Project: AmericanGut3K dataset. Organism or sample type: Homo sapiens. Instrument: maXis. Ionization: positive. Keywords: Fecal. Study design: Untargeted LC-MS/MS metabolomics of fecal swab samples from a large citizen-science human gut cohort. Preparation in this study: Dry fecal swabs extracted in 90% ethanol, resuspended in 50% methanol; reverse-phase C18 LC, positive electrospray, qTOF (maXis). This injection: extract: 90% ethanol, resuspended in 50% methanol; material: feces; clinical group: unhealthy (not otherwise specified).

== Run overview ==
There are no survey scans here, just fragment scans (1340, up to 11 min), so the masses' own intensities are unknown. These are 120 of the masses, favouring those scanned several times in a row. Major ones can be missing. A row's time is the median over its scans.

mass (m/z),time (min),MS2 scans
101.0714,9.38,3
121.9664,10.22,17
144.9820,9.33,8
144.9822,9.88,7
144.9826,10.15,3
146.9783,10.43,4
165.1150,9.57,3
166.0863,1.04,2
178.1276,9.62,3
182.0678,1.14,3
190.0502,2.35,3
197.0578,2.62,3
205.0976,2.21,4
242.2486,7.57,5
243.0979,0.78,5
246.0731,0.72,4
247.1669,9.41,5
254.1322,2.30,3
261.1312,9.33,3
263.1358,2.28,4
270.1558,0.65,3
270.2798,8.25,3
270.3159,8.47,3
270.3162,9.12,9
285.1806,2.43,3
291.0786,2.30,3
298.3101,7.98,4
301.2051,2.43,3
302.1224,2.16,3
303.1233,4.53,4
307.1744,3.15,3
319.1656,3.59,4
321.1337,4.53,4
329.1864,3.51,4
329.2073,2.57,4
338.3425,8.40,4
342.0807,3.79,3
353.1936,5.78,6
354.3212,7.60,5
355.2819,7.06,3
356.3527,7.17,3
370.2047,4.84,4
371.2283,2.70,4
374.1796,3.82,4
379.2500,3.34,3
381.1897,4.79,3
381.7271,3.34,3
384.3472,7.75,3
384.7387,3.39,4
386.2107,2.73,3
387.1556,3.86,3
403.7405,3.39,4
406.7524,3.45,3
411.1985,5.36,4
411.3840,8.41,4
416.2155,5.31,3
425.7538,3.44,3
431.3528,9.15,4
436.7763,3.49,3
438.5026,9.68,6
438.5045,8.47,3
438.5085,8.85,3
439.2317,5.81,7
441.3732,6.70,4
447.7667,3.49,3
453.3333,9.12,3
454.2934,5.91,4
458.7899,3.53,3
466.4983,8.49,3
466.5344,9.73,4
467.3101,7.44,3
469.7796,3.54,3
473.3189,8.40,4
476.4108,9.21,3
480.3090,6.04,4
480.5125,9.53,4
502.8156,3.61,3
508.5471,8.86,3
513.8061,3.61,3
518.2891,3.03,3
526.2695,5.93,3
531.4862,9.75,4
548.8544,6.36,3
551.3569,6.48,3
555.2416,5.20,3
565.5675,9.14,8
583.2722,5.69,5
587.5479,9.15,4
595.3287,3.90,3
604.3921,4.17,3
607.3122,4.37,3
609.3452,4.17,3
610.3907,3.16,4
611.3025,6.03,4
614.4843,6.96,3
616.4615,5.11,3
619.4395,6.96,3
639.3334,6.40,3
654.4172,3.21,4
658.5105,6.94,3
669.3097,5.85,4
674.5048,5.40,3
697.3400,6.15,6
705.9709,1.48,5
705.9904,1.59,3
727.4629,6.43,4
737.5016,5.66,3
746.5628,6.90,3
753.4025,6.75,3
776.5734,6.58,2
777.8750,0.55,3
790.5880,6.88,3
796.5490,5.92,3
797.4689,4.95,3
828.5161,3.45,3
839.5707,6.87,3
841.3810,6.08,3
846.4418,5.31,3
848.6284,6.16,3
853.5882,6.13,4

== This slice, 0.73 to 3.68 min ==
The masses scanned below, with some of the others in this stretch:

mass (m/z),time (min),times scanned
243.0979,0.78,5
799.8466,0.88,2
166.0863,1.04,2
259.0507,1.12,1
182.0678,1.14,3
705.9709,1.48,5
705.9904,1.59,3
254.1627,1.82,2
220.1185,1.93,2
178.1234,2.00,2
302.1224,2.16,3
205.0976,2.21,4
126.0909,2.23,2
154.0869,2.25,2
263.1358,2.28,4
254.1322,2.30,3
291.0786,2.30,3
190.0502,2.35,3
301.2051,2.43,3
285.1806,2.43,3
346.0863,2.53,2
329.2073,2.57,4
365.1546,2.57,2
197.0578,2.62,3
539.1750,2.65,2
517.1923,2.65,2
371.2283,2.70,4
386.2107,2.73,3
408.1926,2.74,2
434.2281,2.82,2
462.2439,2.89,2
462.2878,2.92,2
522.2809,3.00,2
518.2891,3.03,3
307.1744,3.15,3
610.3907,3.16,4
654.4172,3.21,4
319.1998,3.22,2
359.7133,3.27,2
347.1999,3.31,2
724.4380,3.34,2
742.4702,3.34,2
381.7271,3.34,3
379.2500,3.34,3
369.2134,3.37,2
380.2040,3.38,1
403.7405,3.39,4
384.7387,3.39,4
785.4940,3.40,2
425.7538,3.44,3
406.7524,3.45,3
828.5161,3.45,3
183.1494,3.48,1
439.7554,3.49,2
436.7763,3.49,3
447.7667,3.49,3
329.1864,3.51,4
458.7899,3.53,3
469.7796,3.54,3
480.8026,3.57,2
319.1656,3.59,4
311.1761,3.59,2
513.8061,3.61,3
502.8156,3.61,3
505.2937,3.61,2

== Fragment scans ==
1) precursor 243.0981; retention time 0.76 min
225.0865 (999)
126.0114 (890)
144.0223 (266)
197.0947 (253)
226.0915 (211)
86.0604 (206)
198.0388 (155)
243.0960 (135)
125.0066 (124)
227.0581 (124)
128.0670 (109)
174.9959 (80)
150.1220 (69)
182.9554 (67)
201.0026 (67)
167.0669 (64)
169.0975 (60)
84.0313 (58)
Ion C10H15N2O5+, likely [M+H]+ of C10H14N2O5; structure open.

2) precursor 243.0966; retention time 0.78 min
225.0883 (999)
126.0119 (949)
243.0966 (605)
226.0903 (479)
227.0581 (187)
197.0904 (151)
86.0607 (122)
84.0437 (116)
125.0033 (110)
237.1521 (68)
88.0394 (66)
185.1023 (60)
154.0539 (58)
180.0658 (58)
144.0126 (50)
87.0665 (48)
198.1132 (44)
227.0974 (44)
Ion C10H15N2O5+, likely [M+H]+ of C10H14N2O5; structure open.

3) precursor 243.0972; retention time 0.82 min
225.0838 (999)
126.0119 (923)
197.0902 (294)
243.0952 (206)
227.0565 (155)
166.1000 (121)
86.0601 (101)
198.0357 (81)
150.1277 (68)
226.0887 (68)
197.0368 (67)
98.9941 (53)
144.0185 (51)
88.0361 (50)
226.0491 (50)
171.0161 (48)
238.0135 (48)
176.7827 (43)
The ion is C10H15N2O5+. This scan alone may not settle the call.

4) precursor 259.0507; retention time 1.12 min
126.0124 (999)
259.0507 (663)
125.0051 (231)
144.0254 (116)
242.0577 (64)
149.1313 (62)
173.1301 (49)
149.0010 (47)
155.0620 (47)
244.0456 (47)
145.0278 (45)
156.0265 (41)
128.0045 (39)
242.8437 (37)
Ion C8H11N4O4S+, likely [M+H]+ of C8H10N4O4S; structure open.
Possible structures for C8H10N4O4S [M+H]+ (probability):
- CON=C(C(=O)NCC(=O)O)c1csc(N)n1 (in silico) 19%
- none of these 81%
Annotated peaks:
- 125.0051 = C6H5OS+
- 126.0124 = C4H4N3S+
- 149.0010 = C3H5N2O3S+
- 259.0507 = precursor

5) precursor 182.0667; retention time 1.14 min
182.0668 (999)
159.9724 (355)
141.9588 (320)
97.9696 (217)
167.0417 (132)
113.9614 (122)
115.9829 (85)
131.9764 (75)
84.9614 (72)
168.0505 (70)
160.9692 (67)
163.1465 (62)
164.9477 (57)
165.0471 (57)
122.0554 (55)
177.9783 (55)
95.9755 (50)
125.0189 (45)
Best ion formula, uncertain: C6H8N5O2+. This scan alone may not settle the call. Much of the strong signal is not assigned to this ion.

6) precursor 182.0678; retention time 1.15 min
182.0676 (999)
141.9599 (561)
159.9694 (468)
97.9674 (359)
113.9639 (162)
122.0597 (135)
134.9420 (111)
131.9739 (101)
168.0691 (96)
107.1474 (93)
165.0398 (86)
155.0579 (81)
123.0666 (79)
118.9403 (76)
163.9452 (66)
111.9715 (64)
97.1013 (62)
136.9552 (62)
Best ion formula, uncertain: C6H8N5O2+. This scan alone may not settle the call. Much of the strong signal is not assigned to this ion.

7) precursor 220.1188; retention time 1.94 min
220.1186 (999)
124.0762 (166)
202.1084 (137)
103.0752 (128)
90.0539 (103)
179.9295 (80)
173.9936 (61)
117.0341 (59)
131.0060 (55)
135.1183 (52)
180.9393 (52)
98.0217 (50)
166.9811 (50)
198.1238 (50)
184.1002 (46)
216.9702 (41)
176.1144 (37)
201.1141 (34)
[M+H]+ of C9H17NO5; a weak lead is pantothenic acid, CC(C)(CO)C(O)C(=O)NCCC(=O)O or something close to it.

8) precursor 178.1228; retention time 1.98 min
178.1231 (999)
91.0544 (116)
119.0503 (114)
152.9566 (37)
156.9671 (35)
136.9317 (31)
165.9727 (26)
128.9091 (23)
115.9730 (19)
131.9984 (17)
The ion is C11H16NO+.

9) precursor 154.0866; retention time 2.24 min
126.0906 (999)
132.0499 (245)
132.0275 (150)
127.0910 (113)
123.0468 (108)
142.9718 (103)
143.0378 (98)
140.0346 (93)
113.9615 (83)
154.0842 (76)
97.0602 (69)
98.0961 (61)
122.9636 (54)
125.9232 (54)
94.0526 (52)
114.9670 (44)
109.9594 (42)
Ion C8H12NO2+, likely [M+H]+ of C8H11NO2; structure open. This scan alone may not settle the call.
Annotated peaks:
- 98.0961 = C6H12N+ (C2O2 lost)
- 126.0906 = C7H12NO+ (CO lost)
- 154.0842 = precursor

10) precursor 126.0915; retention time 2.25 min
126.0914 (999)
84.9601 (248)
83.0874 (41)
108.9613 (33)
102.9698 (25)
The ion is C7H12NO+.

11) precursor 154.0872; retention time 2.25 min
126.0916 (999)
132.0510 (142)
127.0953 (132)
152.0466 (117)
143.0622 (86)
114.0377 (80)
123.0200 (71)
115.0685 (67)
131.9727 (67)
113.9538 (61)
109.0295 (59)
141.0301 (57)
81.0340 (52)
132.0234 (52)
Best ion formula, uncertain: C8H12NO2+. This scan alone may not settle the call.
Annotated peaks:
- 81.0340 = C5H5O+ (C3H7NO lost)
- 126.0916 = C7H12NO+ (CO lost)

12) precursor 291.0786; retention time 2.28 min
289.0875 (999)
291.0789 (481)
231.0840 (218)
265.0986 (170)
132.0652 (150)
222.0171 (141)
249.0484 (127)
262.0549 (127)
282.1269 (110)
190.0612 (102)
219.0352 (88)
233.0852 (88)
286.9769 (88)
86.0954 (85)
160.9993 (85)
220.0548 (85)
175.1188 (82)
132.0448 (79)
Small ions: 132.0652 C5H10NO3+, 86.0954 C5H12N+. Formula: undetermined. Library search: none.

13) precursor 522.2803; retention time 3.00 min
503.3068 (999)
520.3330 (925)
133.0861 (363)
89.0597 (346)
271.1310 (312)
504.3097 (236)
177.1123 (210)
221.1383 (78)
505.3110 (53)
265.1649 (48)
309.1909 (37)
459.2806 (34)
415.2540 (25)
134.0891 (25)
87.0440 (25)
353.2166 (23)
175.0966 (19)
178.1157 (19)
Small ions: 133.0861 C6H13O3+, 89.0597 C4H9O2+. Formula: undetermined. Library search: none.

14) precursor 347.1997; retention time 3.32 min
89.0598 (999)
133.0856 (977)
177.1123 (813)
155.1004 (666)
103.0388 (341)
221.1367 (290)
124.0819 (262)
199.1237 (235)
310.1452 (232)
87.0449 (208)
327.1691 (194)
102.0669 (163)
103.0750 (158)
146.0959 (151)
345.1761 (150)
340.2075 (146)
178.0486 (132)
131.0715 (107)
Probably not a sample metabolite as such: magnesium adduct ion, MgC18H31N2OS+.

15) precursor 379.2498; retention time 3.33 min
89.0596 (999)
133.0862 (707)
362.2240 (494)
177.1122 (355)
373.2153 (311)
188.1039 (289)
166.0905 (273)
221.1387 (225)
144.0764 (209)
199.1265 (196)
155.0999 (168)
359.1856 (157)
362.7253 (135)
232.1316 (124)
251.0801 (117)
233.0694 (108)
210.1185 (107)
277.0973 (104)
Best ion formula, uncertain: C22H35O5+. This scan alone may not settle the call.

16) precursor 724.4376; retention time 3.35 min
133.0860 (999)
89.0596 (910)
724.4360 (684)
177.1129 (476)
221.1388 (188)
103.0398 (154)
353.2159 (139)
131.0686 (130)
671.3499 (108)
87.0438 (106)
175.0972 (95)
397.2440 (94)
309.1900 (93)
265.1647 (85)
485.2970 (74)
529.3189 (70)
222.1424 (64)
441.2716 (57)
Tentatively O=C(O)CCOCCOCCOCCOCCOCCOCCOCCOCCOCCOCCOCCOCCOCCOCCO (C31H62O17, [M+NH4]+). This scan alone may not settle the call.
Possible structures for C31H62O17 [M+NH4]+ (probability):
- O=C(O)CCOCCOCCOCCOCCOCCOCCOCCOCCOCCOCCOCCOCCOCCOCCO 61%
- none of these 39%
Annotated peaks:
- 87.0438 = C4H7O2+
- 89.0596 = C4H9O2+
- 103.0398 = C4H7O3+
- 133.0860 = C6H13O3+
- 175.0972 = C8H15O4+
- 177.1129 = C8H17O4+
- 221.1388 = C10H21O5+
- 265.1647 = C12H25O6+
- 309.1900 = C14H29O7+
- 353.2159 = C16H33O8+
- 397.2440 = C18H37O9+
- 485.2970 = C22H45O11+
- 529.3189 = C24H49O12+
- 724.4360 = precursor

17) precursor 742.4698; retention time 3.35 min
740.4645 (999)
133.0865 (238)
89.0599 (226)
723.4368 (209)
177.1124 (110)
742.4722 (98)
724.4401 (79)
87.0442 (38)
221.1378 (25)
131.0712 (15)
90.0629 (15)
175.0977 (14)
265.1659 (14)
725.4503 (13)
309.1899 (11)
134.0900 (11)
Small ions: 133.0865 C6H13O3+, 89.0599 C4H9O2+. Formula: undetermined. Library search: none.

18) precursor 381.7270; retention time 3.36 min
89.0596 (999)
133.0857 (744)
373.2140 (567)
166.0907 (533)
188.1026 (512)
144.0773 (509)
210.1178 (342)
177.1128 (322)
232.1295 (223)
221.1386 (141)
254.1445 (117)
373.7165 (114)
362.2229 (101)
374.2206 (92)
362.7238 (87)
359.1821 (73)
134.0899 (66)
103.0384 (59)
Small ions: 103.0384 C4H7O3+, 89.0596 C4H9O2+. Formula: undetermined. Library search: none.

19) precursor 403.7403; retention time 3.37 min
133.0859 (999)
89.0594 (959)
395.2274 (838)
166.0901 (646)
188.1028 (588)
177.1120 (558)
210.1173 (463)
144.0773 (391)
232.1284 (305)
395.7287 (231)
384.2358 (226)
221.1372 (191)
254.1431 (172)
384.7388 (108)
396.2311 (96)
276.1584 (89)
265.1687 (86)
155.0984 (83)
Small ions: 133.0859 C6H13O3+, 89.0594 C4H9O2+. Formula: undetermined. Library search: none.

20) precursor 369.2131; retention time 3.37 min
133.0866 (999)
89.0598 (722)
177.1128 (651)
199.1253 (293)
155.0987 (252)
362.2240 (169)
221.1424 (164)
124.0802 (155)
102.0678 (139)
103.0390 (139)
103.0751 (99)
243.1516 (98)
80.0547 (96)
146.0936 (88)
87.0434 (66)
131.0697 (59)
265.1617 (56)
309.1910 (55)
Probably not a sample metabolite as such: magnesium adduct ion, MgC15H36NO5Cl+.

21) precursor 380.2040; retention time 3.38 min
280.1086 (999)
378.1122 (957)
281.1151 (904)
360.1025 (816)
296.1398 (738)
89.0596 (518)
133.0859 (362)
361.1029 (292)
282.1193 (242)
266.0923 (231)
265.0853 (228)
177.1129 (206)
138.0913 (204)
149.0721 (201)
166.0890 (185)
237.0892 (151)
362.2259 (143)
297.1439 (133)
Small ions: 138.0913 C8H12NO+, 133.0859 C6H13O3+, 89.0596 C4H9O2+. Formula: undetermined. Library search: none.

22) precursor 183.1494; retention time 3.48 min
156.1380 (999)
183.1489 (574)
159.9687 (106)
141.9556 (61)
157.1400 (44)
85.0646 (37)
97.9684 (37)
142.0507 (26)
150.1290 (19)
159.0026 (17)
Ion C10H19N2O+, likely [M+H]+ of C10H18N2O; structure open.
Annotated peaks:
- 156.1380 = C9H18NO+ (HCN lost)
- 183.1489 = precursor

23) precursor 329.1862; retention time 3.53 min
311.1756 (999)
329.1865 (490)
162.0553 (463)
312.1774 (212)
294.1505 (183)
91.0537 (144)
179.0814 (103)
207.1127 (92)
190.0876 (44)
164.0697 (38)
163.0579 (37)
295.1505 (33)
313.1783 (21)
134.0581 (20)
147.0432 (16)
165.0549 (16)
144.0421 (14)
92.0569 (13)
labetalol, C19H24N2O3, [M+H]+, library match (level 2). SMILES CC(CCc1ccccc1)NCC(O)c1ccc(O)c(C(N)=O)c1. Class: Benzenoids > Benzene and substituted derivatives.
Annotated peaks:
- 91.0537 = C7H7+ benzyl/tropylium
- 147.0432 = C9H7O2+
- 162.0553 = C9H8NO2+
- 164.0697 = C9H10NO2+
- 165.0549 = C9H9O3+
- 179.0814 = C9H11N2O2+
- 207.1127 = C11H15N2O2+
- 311.1756 = C19H23N2O2+ (H2O lost)
- 329.1865 = precursor

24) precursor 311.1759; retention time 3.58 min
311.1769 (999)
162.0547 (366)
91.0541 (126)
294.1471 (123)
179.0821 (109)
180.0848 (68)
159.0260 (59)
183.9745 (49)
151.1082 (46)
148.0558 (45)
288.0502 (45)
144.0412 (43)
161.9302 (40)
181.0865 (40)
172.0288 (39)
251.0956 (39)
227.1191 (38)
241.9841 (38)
Comes out with scan 23, and the two masses fit one molecule, C19H24N2O3, as [M+H]+ there and [M+H-H2O]+ here. The ion is then C19H23N2O2+.
Annotated peaks:
- 91.0541 = C7H7+
- 162.0547 = C9H8NO2+
- 179.0821 = C9H11N2O2+
- 294.1471 = C19H20NO2+ (NH3 lost)
- 311.1769 = precursor

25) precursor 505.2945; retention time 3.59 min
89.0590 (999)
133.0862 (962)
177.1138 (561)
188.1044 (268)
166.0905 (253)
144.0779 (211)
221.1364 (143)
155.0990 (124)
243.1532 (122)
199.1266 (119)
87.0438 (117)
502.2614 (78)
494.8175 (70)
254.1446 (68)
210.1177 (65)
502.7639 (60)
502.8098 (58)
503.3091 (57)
Small ions: 133.0862 C6H13O3+, 89.0590 C4H9O2+, 87.0438 C4H7O2+. Formula: undetermined. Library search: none.

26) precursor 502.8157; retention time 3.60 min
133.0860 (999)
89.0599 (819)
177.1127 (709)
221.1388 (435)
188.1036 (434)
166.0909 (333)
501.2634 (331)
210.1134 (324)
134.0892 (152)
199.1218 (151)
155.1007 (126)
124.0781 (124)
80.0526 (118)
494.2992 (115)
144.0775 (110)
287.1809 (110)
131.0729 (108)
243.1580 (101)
Small ions: 133.0860 C6H13O3+, 89.0599 C4H9O2+. Formula: undetermined. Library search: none.

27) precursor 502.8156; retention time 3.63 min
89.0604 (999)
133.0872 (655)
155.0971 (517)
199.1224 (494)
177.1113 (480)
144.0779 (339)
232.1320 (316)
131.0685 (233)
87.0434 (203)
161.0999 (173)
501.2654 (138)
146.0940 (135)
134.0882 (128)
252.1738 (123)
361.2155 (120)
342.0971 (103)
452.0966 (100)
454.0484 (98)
Small ions: 89.0604 C4H9O2+, 87.0434 C4H7O2+. Formula: undetermined. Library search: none.

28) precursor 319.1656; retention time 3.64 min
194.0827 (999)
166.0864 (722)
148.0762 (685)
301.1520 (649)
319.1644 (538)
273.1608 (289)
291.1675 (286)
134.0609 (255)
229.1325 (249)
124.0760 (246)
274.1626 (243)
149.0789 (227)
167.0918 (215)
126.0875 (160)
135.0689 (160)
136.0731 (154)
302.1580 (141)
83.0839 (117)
Best ion formula, uncertain: C17H23N2O4+. This scan alone may not settle the call.

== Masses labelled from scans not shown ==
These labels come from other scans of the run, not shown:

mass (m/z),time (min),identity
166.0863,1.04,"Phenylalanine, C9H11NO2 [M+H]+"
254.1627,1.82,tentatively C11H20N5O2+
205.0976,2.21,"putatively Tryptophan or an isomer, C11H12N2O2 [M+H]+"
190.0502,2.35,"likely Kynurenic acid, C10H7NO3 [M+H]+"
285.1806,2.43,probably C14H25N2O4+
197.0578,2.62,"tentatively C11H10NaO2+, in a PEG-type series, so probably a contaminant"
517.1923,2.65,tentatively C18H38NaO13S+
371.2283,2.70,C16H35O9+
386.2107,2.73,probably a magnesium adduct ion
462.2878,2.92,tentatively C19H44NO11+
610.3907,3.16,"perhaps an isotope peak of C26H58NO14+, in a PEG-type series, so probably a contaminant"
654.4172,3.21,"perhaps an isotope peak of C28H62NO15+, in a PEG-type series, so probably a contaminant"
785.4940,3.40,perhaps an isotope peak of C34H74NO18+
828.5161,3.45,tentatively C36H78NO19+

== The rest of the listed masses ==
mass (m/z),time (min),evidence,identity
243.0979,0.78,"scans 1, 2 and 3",probably C10H14N2O5 [M+H]+
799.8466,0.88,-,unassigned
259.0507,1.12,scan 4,probably C8H10N4O4S [M+H]+
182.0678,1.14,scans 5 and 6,tentatively C6H8N5O2+ (the spectrum may be mixed)
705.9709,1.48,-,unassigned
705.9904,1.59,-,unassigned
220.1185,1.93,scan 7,"tentatively pantothenic acid or an isomer, C9H17NO5 [M+H]+"
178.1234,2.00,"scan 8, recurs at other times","probably C11H16NO+ (perhaps background, or a peak's tail)"
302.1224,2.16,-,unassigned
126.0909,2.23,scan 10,probably C7H12NO+
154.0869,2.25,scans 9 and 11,probably C8H11NO2 [M+H]+
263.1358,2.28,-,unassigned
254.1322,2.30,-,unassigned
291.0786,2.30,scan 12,unassigned
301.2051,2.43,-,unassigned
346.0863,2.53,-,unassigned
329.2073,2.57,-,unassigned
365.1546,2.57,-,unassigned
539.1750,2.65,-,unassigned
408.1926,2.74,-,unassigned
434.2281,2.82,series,"probably an ethoxylated polymer, in a series with steps of C2H4O"
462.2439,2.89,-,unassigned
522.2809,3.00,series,"probably an ethoxylated polymer, in a series with steps of C2H4O"
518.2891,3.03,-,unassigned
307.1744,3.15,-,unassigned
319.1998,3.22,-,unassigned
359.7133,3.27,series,"probably an ethoxylated polymer, in a series with steps of C2H4O"
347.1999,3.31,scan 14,probably a magnesium adduct ion
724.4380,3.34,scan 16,"tentatively O=C(O)CCOCCOCCOCCOCCOCCOCCOCCOCCOCCOCCOCCOCCOCCOCCO, C31H62O17 [M+NH4]+, usually a lab contaminant"
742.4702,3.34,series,"probably an ethoxylated polymer, in a series with steps of C2H4O"
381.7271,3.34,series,"probably an ethoxylated polymer, in a series with steps of C2H4O"
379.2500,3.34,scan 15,tentatively C22H35O5+
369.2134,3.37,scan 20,probably a magnesium adduct ion
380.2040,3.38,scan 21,unassigned
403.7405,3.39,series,"probably an ethoxylated polymer, in a series with steps of C2H4O"
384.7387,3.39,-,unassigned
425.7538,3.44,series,"probably an ethoxylated polymer, in a series with steps of C2H4O"
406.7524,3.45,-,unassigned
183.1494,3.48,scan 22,probably C10H18N2O [M+H]+
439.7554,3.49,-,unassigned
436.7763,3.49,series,"probably an ethoxylated polymer, in a series with steps of C2H4O"
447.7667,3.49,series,"probably an ethoxylated polymer, in a series with steps of C2H4O"
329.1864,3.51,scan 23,"putatively labetalol, C19H24N2O3 [M+H]+"
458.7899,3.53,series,"probably an ethoxylated polymer, in a series with steps of C2H4O"
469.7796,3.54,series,"probably an ethoxylated polymer, in a series with steps of C2H4O"
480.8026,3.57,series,"probably an ethoxylated polymer, in a series with steps of C2H4O"
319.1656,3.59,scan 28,tentatively C17H23N2O4+
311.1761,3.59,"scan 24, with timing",probably [M+H-H2O]+ of the molecule that gives 329.1864 (putatively labetalol)
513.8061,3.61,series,"probably an ethoxylated polymer, in a series with steps of C2H4O"
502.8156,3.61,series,"probably an ethoxylated polymer, in a series with steps of C2H4O"
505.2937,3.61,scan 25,unassigned

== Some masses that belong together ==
- At 3.51 min, 2 masses probably come from one molecule, putatively labetalol (C19H24N2O3): 329.1864 [M+H]+ and 311.1761 [M+H-H2O]+.